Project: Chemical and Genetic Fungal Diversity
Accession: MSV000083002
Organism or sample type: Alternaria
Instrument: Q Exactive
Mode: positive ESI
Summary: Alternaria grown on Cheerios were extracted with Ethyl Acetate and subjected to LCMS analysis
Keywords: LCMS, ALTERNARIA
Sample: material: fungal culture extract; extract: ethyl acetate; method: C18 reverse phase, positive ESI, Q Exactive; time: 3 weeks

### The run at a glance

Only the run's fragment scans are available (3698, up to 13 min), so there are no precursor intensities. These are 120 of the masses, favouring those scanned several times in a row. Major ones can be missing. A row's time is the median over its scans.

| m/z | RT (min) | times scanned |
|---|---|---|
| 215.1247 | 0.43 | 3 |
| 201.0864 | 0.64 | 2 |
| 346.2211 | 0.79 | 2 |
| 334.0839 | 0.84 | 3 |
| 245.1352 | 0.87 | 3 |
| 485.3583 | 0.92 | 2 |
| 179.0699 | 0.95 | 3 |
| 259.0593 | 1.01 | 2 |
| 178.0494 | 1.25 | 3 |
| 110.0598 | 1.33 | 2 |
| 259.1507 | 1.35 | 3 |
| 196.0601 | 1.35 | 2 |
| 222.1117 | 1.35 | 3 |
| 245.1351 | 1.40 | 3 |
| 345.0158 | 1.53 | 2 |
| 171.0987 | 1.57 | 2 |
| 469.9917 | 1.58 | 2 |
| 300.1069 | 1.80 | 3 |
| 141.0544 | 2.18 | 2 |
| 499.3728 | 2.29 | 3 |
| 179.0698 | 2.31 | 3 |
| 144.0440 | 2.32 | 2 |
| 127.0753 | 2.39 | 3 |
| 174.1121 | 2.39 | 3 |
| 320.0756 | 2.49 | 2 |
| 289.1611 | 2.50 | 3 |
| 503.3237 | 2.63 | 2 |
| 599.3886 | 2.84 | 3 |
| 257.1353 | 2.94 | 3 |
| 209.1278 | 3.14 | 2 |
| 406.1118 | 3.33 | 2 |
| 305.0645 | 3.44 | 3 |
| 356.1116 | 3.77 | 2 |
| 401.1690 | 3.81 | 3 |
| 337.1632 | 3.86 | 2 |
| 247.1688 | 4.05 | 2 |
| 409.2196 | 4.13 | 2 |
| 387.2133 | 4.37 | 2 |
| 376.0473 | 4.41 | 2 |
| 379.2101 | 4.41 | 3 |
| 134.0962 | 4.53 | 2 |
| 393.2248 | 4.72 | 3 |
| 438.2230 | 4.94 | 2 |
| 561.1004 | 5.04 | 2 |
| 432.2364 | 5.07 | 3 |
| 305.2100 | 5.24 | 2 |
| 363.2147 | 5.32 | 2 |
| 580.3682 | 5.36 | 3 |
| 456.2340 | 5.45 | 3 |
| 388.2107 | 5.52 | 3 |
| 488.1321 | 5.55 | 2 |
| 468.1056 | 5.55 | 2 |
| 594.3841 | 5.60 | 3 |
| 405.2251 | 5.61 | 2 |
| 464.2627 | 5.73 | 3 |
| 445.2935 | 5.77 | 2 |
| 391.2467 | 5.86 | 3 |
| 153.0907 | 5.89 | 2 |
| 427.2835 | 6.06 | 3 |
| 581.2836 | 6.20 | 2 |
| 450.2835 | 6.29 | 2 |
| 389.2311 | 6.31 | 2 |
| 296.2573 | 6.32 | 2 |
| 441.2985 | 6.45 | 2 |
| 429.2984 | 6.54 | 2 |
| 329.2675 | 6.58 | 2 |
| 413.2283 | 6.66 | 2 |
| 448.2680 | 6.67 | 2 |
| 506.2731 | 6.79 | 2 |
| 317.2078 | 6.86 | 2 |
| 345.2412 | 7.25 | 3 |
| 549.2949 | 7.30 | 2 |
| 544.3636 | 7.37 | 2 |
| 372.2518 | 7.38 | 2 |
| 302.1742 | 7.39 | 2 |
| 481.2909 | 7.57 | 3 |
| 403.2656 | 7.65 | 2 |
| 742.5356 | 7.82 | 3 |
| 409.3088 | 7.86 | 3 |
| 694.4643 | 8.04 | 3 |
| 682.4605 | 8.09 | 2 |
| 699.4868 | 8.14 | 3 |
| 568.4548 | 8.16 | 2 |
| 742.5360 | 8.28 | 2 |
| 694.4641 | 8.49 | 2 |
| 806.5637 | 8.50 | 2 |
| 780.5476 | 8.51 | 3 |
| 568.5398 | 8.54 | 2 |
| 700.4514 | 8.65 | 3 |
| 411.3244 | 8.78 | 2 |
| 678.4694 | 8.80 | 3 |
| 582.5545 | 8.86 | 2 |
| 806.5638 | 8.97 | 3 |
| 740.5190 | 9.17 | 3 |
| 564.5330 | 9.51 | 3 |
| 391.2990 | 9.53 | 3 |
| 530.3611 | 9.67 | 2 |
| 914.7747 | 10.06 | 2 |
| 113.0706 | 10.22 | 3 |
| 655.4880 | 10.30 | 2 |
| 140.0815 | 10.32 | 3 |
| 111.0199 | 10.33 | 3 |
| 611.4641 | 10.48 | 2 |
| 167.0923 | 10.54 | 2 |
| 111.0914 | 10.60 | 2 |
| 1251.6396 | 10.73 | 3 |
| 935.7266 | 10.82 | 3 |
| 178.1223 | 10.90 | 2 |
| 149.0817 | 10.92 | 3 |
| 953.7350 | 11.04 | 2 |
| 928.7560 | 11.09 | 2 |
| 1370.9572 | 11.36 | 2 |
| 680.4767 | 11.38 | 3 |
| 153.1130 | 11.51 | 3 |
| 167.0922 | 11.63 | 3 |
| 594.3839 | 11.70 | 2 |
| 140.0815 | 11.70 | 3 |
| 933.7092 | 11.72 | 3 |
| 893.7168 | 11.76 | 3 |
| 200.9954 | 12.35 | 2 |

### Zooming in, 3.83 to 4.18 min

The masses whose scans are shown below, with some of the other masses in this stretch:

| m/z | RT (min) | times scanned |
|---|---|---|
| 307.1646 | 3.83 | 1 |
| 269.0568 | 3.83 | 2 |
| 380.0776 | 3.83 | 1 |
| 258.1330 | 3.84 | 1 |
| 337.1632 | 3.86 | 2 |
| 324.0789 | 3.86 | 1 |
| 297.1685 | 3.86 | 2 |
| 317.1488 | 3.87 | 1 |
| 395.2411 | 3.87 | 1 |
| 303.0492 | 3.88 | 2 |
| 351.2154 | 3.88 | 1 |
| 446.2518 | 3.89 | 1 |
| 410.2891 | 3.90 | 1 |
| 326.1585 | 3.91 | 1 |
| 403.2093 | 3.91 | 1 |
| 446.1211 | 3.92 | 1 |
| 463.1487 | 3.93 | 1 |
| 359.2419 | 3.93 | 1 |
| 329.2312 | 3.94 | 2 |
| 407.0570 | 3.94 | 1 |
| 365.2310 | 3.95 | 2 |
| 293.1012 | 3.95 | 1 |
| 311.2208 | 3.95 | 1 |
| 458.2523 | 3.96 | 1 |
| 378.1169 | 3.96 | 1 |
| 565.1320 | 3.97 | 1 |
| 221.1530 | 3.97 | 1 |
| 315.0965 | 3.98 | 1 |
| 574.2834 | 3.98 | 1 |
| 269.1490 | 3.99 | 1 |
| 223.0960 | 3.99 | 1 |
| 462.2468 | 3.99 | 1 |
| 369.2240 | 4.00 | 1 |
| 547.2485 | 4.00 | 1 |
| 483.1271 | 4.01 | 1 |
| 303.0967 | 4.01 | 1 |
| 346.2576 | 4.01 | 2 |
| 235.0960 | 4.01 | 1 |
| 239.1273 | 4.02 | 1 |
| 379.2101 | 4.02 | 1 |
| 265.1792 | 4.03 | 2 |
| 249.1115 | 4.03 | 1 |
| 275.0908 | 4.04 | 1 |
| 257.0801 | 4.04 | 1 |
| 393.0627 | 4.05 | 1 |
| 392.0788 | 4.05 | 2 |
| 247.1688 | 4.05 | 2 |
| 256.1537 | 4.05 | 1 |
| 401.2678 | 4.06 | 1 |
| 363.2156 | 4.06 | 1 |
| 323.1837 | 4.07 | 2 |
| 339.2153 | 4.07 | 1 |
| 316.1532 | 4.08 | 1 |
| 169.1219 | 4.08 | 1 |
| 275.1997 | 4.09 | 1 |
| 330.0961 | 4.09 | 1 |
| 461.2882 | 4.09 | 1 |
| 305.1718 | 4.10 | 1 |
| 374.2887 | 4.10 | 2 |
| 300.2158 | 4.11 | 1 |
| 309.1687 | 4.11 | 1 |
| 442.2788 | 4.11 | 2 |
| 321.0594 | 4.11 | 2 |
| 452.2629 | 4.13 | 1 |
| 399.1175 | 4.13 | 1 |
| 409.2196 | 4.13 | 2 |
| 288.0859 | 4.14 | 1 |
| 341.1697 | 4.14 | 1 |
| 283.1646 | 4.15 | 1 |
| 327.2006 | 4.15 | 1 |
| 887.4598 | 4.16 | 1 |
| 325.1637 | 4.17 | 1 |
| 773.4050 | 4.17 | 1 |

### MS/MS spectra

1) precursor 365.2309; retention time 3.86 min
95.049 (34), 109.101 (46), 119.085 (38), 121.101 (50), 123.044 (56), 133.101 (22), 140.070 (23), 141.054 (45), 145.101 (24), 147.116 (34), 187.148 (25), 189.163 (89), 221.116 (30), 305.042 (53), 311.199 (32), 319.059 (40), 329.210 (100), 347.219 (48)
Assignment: Composition C21H33O5+; not identified further.
Peak assignments:
- 347.219 = C21H31O4+ (loss of H2O)
- 329.210 = C21H29O3+ (loss of 2 H2O)
- 311.199 = C21H27O2+ (loss of 3 H2O)
- 221.116 = C13H17O3+ (loss of C8H16O2)
- 189.163 = C14H21+ (loss of C7H12O5)
- 187.148 = C14H19+ (loss of C7H14O5)
- 147.116 = C11H15+
- 145.101 = C11H13+
- 141.054 = C7H9O3+
- 133.101 = C10H13+
- 123.044 = C7H7O2+
- 119.085 = C9H11+
- 109.101 = C8H13+
- 95.049 = C6H7O+

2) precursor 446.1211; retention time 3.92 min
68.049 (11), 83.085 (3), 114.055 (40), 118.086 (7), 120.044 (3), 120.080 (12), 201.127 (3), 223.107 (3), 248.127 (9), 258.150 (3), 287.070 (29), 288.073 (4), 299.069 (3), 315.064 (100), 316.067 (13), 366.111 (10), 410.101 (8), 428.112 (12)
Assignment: Best ion formula, uncertain: C25H20NO7+. Another ion of the same compound would help confirm this.
Peak assignments:
- 428.112 = C25H18NO6+ (loss of H2O)
- 410.101 = C25H16NO5+ (loss of 2 H2O)
- 366.111 = C24H16NO3+ (loss of CH4O4)
- 315.064 = C20H11O4+ (loss of C5H9NO3)
- 287.070 = C19H11O3+ (loss of C6H9NO4)
- 120.080 = C8H10N+
- 114.055 = C5H8NO2+
- 68.049 = C4H6N+

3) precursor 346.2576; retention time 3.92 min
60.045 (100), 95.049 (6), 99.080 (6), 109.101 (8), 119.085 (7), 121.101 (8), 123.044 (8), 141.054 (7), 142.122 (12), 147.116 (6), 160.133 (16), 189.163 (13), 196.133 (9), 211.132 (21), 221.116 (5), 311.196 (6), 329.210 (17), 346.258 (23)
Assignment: Best ion formula, uncertain: C18H36NO5+. This scan alone may not settle the call.
Peak assignments:
- 346.258 = C18H36NO5+ precursor
- 189.163 = C14H21+
- 160.133 = C8H18NO2+ (loss of C10H18O3)
- 147.116 = C11H15+
- 142.122 = C8H16NO+
- 141.054 = C7H9O3+
- 123.044 = C7H7O2+
- 119.085 = C9H11+
- 109.101 = C8H13+
- 99.080 = C6H11O+
- 95.049 = C6H7O+
- 60.045 = C2H6NO+
Chance of each structure for C18H35NO5 [M+H]+:
- Curvularide A, CCC(O)CC(C)C(O)C(C)(O)C=CC(=O)NC(CO)C(C)CC: 0.13
- other: 0.87

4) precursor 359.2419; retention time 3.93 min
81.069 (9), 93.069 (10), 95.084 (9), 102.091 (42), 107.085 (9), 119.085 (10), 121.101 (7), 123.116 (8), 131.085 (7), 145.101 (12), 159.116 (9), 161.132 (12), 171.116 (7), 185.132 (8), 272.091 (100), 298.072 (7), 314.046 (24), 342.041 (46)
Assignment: Best ion formula, uncertain: C19H35O6+. Another ion of the same compound would help confirm this. Much of the strong signal is not assigned to this ion.

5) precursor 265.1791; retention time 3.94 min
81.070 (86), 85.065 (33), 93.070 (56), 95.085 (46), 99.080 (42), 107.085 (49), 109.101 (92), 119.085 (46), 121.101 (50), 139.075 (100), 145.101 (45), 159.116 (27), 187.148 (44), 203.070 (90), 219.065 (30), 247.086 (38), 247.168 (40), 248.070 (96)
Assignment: Composition C16H25O3+; not identified further.
Peak assignments:
- 247.168 = C16H23O2+ (loss of H2O)
- 187.148 = C14H19+ (loss of C2H6O3)
- 159.116 = C12H15+ (loss of C4H10O3)
- 145.101 = C11H13+ (loss of C5H12O3)
- 139.075 = C8H11O2+ (loss of C8H14O)
- 119.085 = C9H11+ (loss of C7H14O3)
- 109.101 = C8H13+ (loss of C8H12O3)
- 107.085 = C8H11+ (loss of C8H14O3)
- 99.080 = C6H11O+ (loss of C10H14O2)
- 95.085 = C7H11+ (loss of C9H14O3)
- 93.070 = C7H9+ (loss of C9H16O3)
- 85.065 = C5H9O+ (loss of C11H16O2)
- 81.070 = C6H9+ (loss of C10H16O3)

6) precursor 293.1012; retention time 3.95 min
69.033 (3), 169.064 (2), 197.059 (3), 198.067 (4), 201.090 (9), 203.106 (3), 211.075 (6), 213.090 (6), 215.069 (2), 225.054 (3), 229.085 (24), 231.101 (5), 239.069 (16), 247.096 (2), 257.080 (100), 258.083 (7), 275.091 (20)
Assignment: Putatively Altenuene (C15H16O6, [M+H]+): c1c(OC)cc(O)c2c1C1=CC(O)C(O)CC1(C)OC2=O. Compound class: Benzopyrans.
Peak assignments:
- 275.091 = C15H15O5+ (loss of H2O)
- 257.080 = C15H13O4+ (loss of 2 H2O)
- 239.069 = C15H11O3+ (loss of 3 H2O)
- 231.101 = C14H15O3+ (loss of CH2O3)
- 229.085 = C14H13O3+ (loss of CH2O2 + H2O)
- 225.054 = C14H9O3+
- 215.069 = C13H11O3+ (loss of C2H6O3)
- 213.090 = C14H13O2+ (loss of CH4O4)
- 211.075 = C14H11O2+
- 203.106 = C13H15O2+ (loss of C2H2O4)
- 201.090 = C13H13O2+ (loss of C2H4O4)
- 197.059 = C13H9O2+
- 169.064 = C12H9O+ (loss of C3H8O5)
- 69.033 = C4H5O+

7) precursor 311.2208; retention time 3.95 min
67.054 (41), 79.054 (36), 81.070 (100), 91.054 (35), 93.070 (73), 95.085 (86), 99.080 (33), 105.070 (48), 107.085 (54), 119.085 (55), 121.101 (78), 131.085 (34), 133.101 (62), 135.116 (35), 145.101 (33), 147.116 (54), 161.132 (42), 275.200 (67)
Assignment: Composition C18H31O4+; not identified further.
Peak assignments:
- 275.200 = C18H27O2+ (loss of 2 H2O)
- 161.132 = C12H17+ (loss of C6H14O4)
- 147.116 = C11H15+ (loss of C7H16O4)
- 145.101 = C11H13+
- 135.116 = C10H15+ (loss of C8H16O4)
- 133.101 = C10H13+ (loss of C8H18O4)
- 131.085 = C10H11+
- 119.085 = C9H11+ (loss of C9H20O4)
- 107.085 = C8H11+
- 105.070 = C8H9+
- 99.080 = C6H11O+
- 95.085 = C7H11+
- 93.070 = C7H9+
- 91.054 = C7H7+
- 81.070 = C6H9+
- 79.054 = C6H7+
- 67.054 = C5H7+

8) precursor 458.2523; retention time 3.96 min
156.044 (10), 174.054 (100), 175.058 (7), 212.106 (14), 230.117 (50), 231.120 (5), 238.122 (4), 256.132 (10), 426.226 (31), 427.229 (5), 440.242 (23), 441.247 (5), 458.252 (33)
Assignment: Best ion formula, uncertain: C26H36NO6+.
Peak assignments:
- 458.252 = C26H36NO6+ precursor
- 440.242 = C26H34NO5+ (loss of H2O)
- 426.226 = C25H32NO5+ (loss of CH4O)
- 256.132 = C16H18NO2+
- 230.117 = C14H16NO2+
- 212.106 = C14H14NO+
- 174.054 = C10H8NO2+
- 156.044 = C10H6NO+

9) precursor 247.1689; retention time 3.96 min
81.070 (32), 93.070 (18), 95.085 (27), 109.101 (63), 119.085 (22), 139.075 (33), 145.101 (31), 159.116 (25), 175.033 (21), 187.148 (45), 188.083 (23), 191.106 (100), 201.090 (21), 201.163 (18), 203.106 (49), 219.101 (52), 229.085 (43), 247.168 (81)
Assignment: Composition C16H23O2+; not identified further.
Peak assignments:
- 247.168 = C16H23O2+ precursor
- 203.106 = C13H15O2+ (loss of C3H8)
- 201.163 = C15H21+ (loss of CH2O2)
- 191.106 = C12H15O2+ (loss of C4H8)
- 187.148 = C14H19+ (loss of C2H4O2)
- 159.116 = C12H15+ (loss of C4H8O2)
- 145.101 = C11H13+ (loss of C5H10O2)
- 139.075 = C8H11O2+ (loss of C8H12)
- 119.085 = C9H11+ (loss of C7H12O2)
- 109.101 = C8H13+ (loss of C8H10O2)
- 95.085 = C7H11+ (loss of C9H12O2)
- 93.070 = C7H9+ (loss of C9H14O2)
- 81.070 = C6H9+ (loss of C10H14O2)

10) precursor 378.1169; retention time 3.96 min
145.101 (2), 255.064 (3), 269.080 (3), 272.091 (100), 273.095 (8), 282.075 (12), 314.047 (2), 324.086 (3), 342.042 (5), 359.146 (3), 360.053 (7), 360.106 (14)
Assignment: Composition C18H20NO8+; not identified further.
Peak assignments:
- 360.106 = C18H18NO7+ (loss of H2O)
- 282.075 = C16H12NO4+
- 272.091 = C15H14NO4+ (loss of C3H6O4)

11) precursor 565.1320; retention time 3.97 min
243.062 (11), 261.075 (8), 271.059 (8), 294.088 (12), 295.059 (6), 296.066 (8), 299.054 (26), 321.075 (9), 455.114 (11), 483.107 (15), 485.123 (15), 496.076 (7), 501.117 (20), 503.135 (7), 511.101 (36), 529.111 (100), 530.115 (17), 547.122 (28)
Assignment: Likely formula C29H24O12 ([M+H]+, ion C29H25O12+).
Peak assignments:
- 547.122 = C29H23O11+ (loss of H2O)
- 529.111 = C29H21O10+ (loss of 2 H2O)
- 511.101 = C29H19O9+ (loss of 3 H2O)
- 501.117 = C28H21O9+ (loss of CH2O2 + H2O)
- 485.123 = C28H21O8+ (loss of CH4O4)
- 483.107 = C28H19O8+
- 321.075 = C19H13O5+
- 299.054 = C16H11O6+
- 295.059 = C17H11O5+
- 294.088 = C18H14O4+•
- 271.059 = C15H11O5+
- 261.075 = C14H13O5+

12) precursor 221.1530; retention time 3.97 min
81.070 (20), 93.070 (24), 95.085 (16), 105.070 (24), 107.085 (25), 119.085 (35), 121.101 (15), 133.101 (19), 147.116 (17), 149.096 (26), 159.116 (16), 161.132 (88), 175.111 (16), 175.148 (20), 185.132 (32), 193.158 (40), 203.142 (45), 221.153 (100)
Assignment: Composition C14H21O2+; not identified further.
Peak assignments:
- 221.153 = C14H21O2+ precursor
- 203.142 = C14H19O+ (loss of H2O)
- 193.158 = C13H21O+ (loss of CO)
- 185.132 = C14H17+ (loss of 2 H2O)
- 175.148 = C13H19+ (loss of CH2O2)
- 175.111 = C12H15O+ (loss of C2H6O)
- 161.132 = C12H17+ (loss of C2H4O2)
- 159.116 = C12H15+ (loss of C2H6O2)
- 149.096 = C10H13O+ (loss of C4H8O)
- 147.116 = C11H15+ (loss of C3H6O2)
- 133.101 = C10H13+ (loss of C4H8O2)
- 119.085 = C9H11+ (loss of C5H10O2)
- 107.085 = C8H11+ (loss of C6H10O2)
- 105.070 = C8H9+ (loss of C6H12O2)
- 95.085 = C7H11+ (loss of C7H10O2)
- 93.070 = C7H9+ (loss of C7H12O2)
- 81.070 = C6H9+ (loss of C8H12O2)

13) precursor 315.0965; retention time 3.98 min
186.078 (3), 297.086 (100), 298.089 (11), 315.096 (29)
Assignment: Best ion formula, uncertain: C16H15N2O5+.
Peak assignments:
- 315.096 = C16H15N2O5+ precursor
- 297.086 = C16H13N2O4+ (loss of H2O)

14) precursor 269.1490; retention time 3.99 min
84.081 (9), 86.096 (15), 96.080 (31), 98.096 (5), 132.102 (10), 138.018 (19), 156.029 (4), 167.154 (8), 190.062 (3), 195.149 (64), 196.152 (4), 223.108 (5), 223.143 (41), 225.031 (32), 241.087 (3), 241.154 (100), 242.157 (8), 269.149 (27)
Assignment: Likely formula C13H20N2O4 ([M+H]+, ion C13H21N2O4+).
Peak assignments:
- 269.149 = C13H21N2O4+ precursor
- 241.154 = C12H21N2O3+ (loss of CO)
- 223.143 = C12H19N2O2+ (loss of CH2O2)
- 223.108 = C11H15N2O3+ (loss of C2H6O)
- 195.149 = C11H19N2O+ (loss of C2H2O3)
- 167.154 = C10H19N2+ (loss of C3H2O4)
- 156.029 = C6H6NO4+ (loss of C7H15N)
- 138.018 = C6H4NO3+ (loss of C7H17NO)
- 132.102 = C6H14NO2+ (loss of C7H7NO2)
- 98.096 = C6H12N+ (loss of C7H9NO4)
- 96.080 = C6H10N+ (loss of C7H11NO4)
- 86.096 = C5H12N+ (loss of C8H9NO4)
- 84.081 = C5H10N+ (loss of C8H11NO4)
Chance of each structure for C13H20N2O4 [M+H]+:
- Gramipiperazine B, CCC(C)C1NC(=O)C2CCCC(C(=O)O)N2C1=O: 0.25
- CC(C)CC1NC(=O)C2CCCC(C(=O)O)N2C1=O (in silico): 0.03
- other: 0.72

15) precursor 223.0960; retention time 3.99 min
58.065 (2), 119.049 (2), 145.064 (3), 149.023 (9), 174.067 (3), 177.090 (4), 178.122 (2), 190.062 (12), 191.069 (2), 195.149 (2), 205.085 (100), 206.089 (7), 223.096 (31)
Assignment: Likely formula C12H14O4 ([M+H]+, ion C12H15O4+).
Peak assignments:
- 223.096 = C12H15O4+ precursor
- 205.085 = C12H13O3+ (loss of H2O)
- 190.062 = C11H10O3+•
- 177.090 = C11H13O2+ (loss of CH2O2)
- 149.023 = C8H5O3+ (loss of C4H10O)

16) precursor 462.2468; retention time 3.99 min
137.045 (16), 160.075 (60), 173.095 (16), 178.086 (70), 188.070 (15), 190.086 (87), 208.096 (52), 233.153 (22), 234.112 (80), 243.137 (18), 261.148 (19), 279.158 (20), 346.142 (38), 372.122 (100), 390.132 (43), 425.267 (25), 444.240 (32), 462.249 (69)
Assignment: Best ion formula, uncertain: C25H36NO7+.
Peak assignments:
- 462.249 = C25H36NO7+ precursor
- 346.142 = C22H20NO3+
- 279.158 = C16H23O4+ (loss of C9H13NO3)
- 261.148 = C16H21O3+
- 243.137 = C16H19O2+
- 234.112 = C13H16NO3+
- 233.153 = C15H21O2+
- 208.096 = C11H14NO3+
- 190.086 = C11H12NO2+
- 188.070 = C11H10NO2+
- 178.086 = C10H12NO2+
- 173.095 = C12H13O+
- 160.075 = C10H10NO+

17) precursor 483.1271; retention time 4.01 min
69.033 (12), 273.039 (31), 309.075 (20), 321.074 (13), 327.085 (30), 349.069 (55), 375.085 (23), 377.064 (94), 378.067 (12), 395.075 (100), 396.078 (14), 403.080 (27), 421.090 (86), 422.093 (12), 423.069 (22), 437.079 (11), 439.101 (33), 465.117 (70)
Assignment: Formula only (level 4): ion C25H23O10+; adduct uncertain.
Peak assignments:
- 465.117 = C25H21O9+ (loss of H2O)
- 439.101 = C23H19O9+ (loss of C2H4O)
- 423.069 = C22H15O9+ (loss of C3H8O)
- 421.090 = C23H17O8+ (loss of C2H6O2)
- 403.080 = C23H15O7+
- 395.075 = C21H15O8+ (loss of C4H8O2)
- 377.064 = C21H13O7+ (loss of C4H10O3)
- 375.085 = C22H15O6+ (loss of C3H8O4)
- 349.069 = C20H13O6+ (loss of C5H10O4)
- 327.085 = C18H15O6+ (loss of C7H8O4)
- 321.074 = C19H13O5+ (loss of C6H10O5)
- 309.075 = C18H13O5+ (loss of C7H10O5)
- 273.039 = C14H9O6+
- 69.033 = C4H5O+

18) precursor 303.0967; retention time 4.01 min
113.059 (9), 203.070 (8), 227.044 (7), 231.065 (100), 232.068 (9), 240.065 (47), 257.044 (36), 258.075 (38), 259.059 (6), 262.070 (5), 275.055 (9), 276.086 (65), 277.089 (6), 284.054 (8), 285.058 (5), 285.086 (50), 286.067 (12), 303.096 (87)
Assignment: Best ion formula, uncertain: C15H15N2O5+.
Peak assignments:
- 303.096 = C15H15N2O5+ precursor
- 285.086 = C15H13N2O4+ (loss of H2O)
- 276.086 = C14H14NO5+ (loss of HCN)
- 262.070 = C13H12NO5+ (loss of C2H3N)
- 259.059 = C14H11O5+ (loss of CH4N2)
- 258.075 = C14H12NO4+ (loss of CH3NO)
- 257.044 = C14H9O5+ (loss of CH6N2)
- 240.065 = C14H10NO3+ (loss of CH5NO2)
- 231.065 = C13H11O4+ (loss of C2H4N2O)
- 227.044 = C12H7N2O3+ (loss of C3H8O2)
- 203.070 = C12H11O3+ (loss of C3H4N2O2)
- 113.059 = C6H9O2+ (loss of C9H6N2O3)

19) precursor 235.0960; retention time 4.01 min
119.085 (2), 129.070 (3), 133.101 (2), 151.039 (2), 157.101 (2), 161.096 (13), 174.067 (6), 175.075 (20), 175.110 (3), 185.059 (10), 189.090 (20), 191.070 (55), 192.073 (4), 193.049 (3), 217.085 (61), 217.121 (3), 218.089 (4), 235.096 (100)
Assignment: Likely formula C13H14O4 ([M+H]+, ion C13H15O4+).
Peak assignments:
- 235.096 = C13H15O4+ precursor
- 217.085 = C13H13O3+ (loss of H2O)
- 193.049 = C10H9O4+ (loss of C3H6)
- 191.070 = C11H11O3+ (loss of C2H4O)
- 189.090 = C12H13O2+ (loss of CH2O2)
- 185.059 = C12H9O2+
- 175.075 = C11H11O2+ (loss of C2H4O2)
- 161.096 = C11H13O+ (loss of C2H2O3)
- 129.070 = C10H9+ (loss of C3H6O4)

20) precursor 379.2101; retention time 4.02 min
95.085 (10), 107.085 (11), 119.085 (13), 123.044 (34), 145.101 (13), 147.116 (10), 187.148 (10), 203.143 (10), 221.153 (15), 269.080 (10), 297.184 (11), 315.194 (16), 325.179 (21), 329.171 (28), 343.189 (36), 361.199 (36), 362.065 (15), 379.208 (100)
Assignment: Formula only (level 4): C21H30O6, [M+H]+.
Peak assignments:
- 379.208 = C21H31O6+ precursor
- 361.199 = C21H29O5+ (loss of H2O)
- 343.189 = C21H27O4+ (loss of 2 H2O)
- 325.179 = C21H25O3+ (loss of 3 H2O)
- 315.194 = C20H27O3+ (loss of CH2O2 + H2O)
- 297.184 = C20H25O2+
- 221.153 = C14H21O2+ (loss of C7H10O4)
- 203.143 = C14H19O+ (loss of C7H12O5)
- 187.148 = C14H19+ (loss of C7H12O6)
- 147.116 = C11H15+
- 145.101 = C11H13+
- 123.044 = C7H7O2+
- 119.085 = C9H11+
- 107.085 = C8H11+
- 95.085 = C7H11+

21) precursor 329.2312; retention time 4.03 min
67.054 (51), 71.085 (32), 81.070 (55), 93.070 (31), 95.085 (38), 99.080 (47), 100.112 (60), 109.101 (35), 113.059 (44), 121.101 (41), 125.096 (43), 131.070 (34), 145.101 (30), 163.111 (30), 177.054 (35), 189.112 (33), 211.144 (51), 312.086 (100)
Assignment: Best ion formula, uncertain: C18H33O5+.
Peak assignments:
- 189.112 = C9H17O4+ (loss of C9H16O)
- 163.111 = C11H15O+
- 145.101 = C11H13+
- 131.070 = C6H11O3+ (loss of C12H22O2)
- 125.096 = C8H13O+
- 113.059 = C6H9O2+
- 109.101 = C8H13+
- 99.080 = C6H11O+
- 95.085 = C7H11+
- 93.070 = C7H9+
- 81.070 = C6H9+
- 71.085 = C5H11+
- 67.054 = C5H7+

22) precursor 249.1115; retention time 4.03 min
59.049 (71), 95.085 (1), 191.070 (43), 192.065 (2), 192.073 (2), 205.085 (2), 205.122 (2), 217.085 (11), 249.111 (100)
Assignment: Composition C14H17O4+; not identified further.
Peak assignments:
- 249.111 = C14H17O4+ precursor
- 217.085 = C13H13O3+ (loss of CH4O)
- 191.070 = C11H11O3+ (loss of C3H6O)
- 59.049 = C3H7O+ (loss of C11H10O3)

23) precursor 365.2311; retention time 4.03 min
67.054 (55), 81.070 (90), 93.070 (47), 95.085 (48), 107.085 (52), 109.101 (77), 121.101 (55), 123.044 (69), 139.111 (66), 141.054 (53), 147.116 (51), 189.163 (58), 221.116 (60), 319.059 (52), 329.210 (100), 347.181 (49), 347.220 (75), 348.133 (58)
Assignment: Likely formula C21H32O5 ([M+H]+, ion C21H33O5+). Likely class: Prenol lipids.
Peak assignments:
- 347.220 = C21H31O4+ (loss of H2O)
- 329.210 = C21H29O3+ (loss of 2 H2O)
- 221.116 = C13H17O3+ (loss of C8H16O2)
- 189.163 = C14H21+ (loss of C7H12O5)
- 147.116 = C11H15+
- 141.054 = C7H9O3+
- 139.111 = C9H15O+
- 123.044 = C7H7O2+
- 109.101 = C8H13+
- 107.085 = C8H11+
- 95.085 = C7H11+
- 93.070 = C7H9+
- 81.070 = C6H9+
- 67.054 = C5H7+

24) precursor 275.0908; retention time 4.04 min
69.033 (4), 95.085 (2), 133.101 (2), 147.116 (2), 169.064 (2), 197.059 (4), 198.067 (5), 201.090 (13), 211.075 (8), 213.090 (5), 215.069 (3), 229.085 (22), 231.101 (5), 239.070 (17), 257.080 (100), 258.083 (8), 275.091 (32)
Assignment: Likely formula C15H14O5 ([M+H]+, ion C15H15O5+). Likely class: Benzopyrans.
Peak assignments:
- 275.091 = C15H15O5+ precursor
- 257.080 = C15H13O4+ (loss of H2O)
- 239.070 = C15H11O3+ (loss of 2 H2O)
- 231.101 = C14H15O3+ (loss of CO2)
- 229.085 = C14H13O3+ (loss of CH2O2)
- 213.090 = C14H13O2+ (loss of CH2O3)
- 211.075 = C14H11O2+ (loss of CH2O2 + H2O)
- 201.090 = C13H13O2+ (loss of C2H2O3)
- 69.033 = C4H5O+
Chance of each structure:
- Altenuene, COc1cc(O)c2c(c1)C1=CC(O)C(O)CC1(C)OC2=O as [M+H-H2O]+: 0.06
- (R)Semivioxanthin, COc1cc(O)c2c(O)c3c(cc2c1)CC(C)OC3=O as [M+H]+: 0.05
- COc1cc(O)c2c(c1)C1=CC(=O)CCC1(C)OC2=O as [M+H]+ (in silico): 0.03
- other: 0.86

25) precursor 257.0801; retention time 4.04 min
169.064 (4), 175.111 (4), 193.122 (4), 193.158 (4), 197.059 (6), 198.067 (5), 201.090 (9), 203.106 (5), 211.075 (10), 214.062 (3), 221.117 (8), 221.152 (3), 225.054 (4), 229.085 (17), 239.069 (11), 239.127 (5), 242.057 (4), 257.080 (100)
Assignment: Elutes with scan 24, and the two masses fit one molecule, C15H14O5, as [M+H]+ there and [M+H-H2O]+ here. So this ion is probably C15H13O4+.
Peak assignments:
- 257.080 = C15H13O4+ precursor
- 242.057 = C14H10O4+•
- 239.069 = C15H11O3+ (loss of H2O)
- 229.085 = C14H13O3+ (loss of CO)
- 225.054 = C14H9O3+ (loss of CH4O)
- 214.062 = C13H10O3+•
- 211.075 = C14H11O2+ (loss of CH2O2)
- 201.090 = C13H13O2+ (loss of C2O2)
- 198.067 = C13H10O2+•
- 197.059 = C13H9O2+ (loss of C2H4O2)
- 169.064 = C12H9O+ (loss of C3H4O3)

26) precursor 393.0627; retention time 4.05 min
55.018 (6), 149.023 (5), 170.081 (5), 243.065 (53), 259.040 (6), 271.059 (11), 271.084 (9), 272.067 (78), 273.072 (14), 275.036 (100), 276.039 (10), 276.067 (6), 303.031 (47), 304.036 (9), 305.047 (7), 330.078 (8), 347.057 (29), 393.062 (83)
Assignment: Likely formula C18H16O8S ([M+H]+, ion C18H17O8S+).
Peak assignments:
- 393.062 = C18H17O8S+ precursor
- 347.057 = C17H15O6S+ (loss of CH2O2)
- 305.047 = C15H13O5S+ (loss of C3H4O3)
- 303.031 = C15H11O5S+ (loss of C3H6O3)
- 275.036 = C14H11O4S+ (loss of C4H6O4)
- 272.067 = C15H12O5+•
- 271.059 = C15H11O5+ (loss of C3H6O3S)
- 243.065 = C14H11O4+ (loss of C4H6O4S)
- 149.023 = C8H5O3+
- 55.018 = C3H3O+

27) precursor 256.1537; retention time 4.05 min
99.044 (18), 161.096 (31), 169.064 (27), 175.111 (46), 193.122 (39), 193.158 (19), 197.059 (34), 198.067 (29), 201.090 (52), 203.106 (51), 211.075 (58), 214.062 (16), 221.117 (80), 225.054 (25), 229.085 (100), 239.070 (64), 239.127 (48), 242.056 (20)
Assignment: Best ion formula, uncertain: C13H22NO4+. Much of the strong signal is not assigned to this ion.

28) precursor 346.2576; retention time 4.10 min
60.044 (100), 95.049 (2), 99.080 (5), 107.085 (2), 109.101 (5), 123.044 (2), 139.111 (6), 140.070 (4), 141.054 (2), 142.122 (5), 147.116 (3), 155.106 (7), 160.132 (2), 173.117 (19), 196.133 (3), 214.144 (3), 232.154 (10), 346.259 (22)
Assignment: Best ion formula, uncertain: C18H36NO5+. Another ion of the same compound would help confirm this.
Peak assignments:
- 346.259 = C18H36NO5+ precursor
- 232.154 = C11H22NO4+ (loss of C7H14O)
- 173.117 = C9H17O3+ (loss of C9H19NO2)
- 155.106 = C9H15O2+ (loss of C9H21NO3)
- 142.122 = C8H16NO+
- 139.111 = C9H15O+
- 109.101 = C8H13+
- 99.080 = C6H11O+
- 60.044 = C2H6NO+

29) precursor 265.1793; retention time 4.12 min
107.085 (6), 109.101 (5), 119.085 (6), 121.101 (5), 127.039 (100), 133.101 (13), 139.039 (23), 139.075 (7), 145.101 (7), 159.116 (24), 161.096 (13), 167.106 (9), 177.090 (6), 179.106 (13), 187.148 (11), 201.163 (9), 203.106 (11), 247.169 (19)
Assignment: Composition C16H25O3+; not identified further.
Peak assignments:
- 247.169 = C16H23O2+ (loss of H2O)
- 203.106 = C13H15O2+
- 201.163 = C15H21+ (loss of CH2O2 + H2O)
- 187.148 = C14H19+ (loss of C2H6O3)
- 179.106 = C11H15O2+ (loss of C5H10O)
- 177.090 = C11H13O2+ (loss of C5H12O)
- 167.106 = C10H15O2+ (loss of C6H10O)
- 161.096 = C11H13O+ (loss of C5H12O2)
- 159.116 = C12H15+ (loss of C4H10O3)
- 145.101 = C11H13+ (loss of C5H12O3)
- 139.075 = C8H11O2+ (loss of C8H14O)
- 139.039 = C7H7O3+ (loss of C9H18)
- 133.101 = C10H13+ (loss of C6H12O3)
- 127.039 = C6H7O3+ (loss of C10H18)
- 119.085 = C9H11+ (loss of C7H14O3)
- 109.101 = C8H13+ (loss of C8H12O3)
- 107.085 = C8H11+ (loss of C8H14O3)

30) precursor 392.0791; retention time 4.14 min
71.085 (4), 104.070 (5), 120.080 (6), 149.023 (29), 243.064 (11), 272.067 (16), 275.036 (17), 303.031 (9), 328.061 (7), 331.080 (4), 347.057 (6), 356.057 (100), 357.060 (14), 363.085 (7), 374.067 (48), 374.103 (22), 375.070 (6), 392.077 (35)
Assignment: Best ion formula, uncertain: C18H18NO7S+.
Peak assignments:
- 392.077 = C18H18NO7S+ precursor
- 374.067 = C18H16NO6S+ (loss of H2O)
- 356.057 = C18H14NO5S+ (loss of 2 H2O)
- 347.057 = C17H15O6S+ (loss of CH3NO)
- 303.031 = C15H11O5S+ (loss of C3H7NO2)
- 275.036 = C14H11O4S+ (loss of C4H7NO3)
- 272.067 = C15H12O5+•
- 243.064 = C14H11O4+ (loss of C4H7NO3S)
- 149.023 = C8H5O3+
- 120.080 = C8H10N+
- 104.070 = C4H10NO2+
- 71.085 = C5H11+

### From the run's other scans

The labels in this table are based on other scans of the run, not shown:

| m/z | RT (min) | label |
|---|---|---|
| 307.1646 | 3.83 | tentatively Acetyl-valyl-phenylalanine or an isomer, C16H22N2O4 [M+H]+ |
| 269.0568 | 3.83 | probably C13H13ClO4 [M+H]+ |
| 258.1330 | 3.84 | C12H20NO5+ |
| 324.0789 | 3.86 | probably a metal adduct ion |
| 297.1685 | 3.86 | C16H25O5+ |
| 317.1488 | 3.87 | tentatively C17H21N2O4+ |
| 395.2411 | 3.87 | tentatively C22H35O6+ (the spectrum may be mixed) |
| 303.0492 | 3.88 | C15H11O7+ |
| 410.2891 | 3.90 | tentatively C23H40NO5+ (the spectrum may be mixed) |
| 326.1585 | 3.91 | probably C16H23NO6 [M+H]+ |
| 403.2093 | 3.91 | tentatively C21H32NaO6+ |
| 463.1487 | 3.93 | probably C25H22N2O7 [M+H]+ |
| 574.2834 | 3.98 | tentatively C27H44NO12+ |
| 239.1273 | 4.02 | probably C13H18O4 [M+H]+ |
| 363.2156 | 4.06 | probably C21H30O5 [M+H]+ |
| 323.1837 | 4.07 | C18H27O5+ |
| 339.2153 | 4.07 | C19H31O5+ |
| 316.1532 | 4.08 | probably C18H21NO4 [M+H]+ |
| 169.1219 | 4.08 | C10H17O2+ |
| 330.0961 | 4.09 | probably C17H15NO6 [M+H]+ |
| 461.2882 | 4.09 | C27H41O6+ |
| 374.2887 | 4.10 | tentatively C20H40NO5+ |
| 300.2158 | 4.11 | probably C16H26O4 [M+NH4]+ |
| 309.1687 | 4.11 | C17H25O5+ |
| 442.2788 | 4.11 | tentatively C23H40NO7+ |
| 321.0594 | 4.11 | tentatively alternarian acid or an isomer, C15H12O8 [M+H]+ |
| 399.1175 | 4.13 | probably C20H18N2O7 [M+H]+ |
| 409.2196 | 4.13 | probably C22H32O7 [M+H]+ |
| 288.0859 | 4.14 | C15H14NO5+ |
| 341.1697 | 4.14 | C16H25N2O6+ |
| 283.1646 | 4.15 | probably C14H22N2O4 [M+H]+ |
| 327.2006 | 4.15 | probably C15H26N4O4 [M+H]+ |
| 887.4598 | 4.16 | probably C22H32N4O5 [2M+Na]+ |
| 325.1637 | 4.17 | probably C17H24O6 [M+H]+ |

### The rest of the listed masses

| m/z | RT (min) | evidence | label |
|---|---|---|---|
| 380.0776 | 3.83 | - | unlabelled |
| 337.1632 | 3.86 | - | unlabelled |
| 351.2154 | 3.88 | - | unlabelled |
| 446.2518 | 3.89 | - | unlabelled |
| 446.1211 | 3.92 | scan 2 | tentatively C25H20NO7+ |
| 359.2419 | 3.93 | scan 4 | tentatively C19H35O6+ (the spectrum may be mixed) |
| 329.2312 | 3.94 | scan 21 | tentatively C18H33O5+ |
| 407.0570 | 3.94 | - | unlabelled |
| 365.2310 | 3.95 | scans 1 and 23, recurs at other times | probably C21H32O5 [M+H]+ (perhaps background, or a peak's tail) |
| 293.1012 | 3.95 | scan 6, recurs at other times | putatively Altenuene, C15H16O6 [M+H]+ (perhaps background, or a peak's tail) |
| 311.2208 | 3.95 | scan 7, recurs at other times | C18H31O4+ (perhaps background, or a peak's tail) |
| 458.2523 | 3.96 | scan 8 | tentatively C26H36NO6+ |
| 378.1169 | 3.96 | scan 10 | C18H20NO8+ |
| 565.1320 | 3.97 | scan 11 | probably C29H24O12 [M+H]+ |
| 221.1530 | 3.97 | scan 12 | C14H21O2+ |
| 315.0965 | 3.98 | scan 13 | tentatively C16H15N2O5+ |
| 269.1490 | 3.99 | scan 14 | probably C13H20N2O4 [M+H]+ |
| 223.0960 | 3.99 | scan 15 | probably C12H14O4 [M+H]+ |
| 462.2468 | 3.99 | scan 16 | tentatively C25H36NO7+ |
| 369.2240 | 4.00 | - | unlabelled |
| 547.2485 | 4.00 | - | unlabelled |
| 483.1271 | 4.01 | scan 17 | C25H23O10+ |
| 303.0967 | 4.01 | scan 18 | tentatively C15H15N2O5+ |
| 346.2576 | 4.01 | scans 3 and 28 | tentatively C18H36NO5+ |
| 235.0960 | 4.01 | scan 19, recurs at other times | probably C13H14O4 [M+H]+ (perhaps background, or a peak's tail) |
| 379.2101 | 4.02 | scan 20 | probably C21H30O6 [M+H]+ |
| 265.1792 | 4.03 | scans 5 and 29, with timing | probably [M+H-H2O]+ of the molecule that gives 300.2158 (C16H26O4) |
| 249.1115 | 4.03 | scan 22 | C14H17O4+ |
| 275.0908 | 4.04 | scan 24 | probably C15H14O5 [M+H]+ |
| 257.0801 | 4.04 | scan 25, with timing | probably [M+H-H2O]+ of the molecule that gives 275.0908 (C15H14O5) |
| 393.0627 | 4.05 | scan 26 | probably C18H16O8S [M+H]+ |
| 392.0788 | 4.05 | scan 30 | tentatively C18H18NO7S+ |
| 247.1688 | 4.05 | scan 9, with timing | probably [M+H-2H2O]+ of the molecule that gives 300.2158 (C16H26O4) |
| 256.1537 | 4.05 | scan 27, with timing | probably [M+NH4]+ of the molecule that gives 239.1273 (C13H18O4) |
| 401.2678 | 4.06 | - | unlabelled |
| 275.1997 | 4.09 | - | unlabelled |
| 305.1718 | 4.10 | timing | probably [M+Na]+ of the molecule that gives 300.2158 (C16H26O4) |
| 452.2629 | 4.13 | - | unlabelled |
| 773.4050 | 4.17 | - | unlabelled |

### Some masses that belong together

- At 4.02 min, 2 masses probably come from one molecule, C13H18O4: 239.1273 [M+H]+ and 256.1537 [M+NH4]+.
- At 4.04 min, 2 masses probably come from one molecule, C15H14O5: 275.0908 [M+H]+ and 257.0801 [M+H-H2O]+.
- At 4.11 min, 4 masses probably come from one molecule, C16H26O4: 300.2158 [M+NH4]+, 305.1718 [M+Na]+, 265.1792 [M+H-H2O]+ and 247.1688 [M+H-2H2O]+.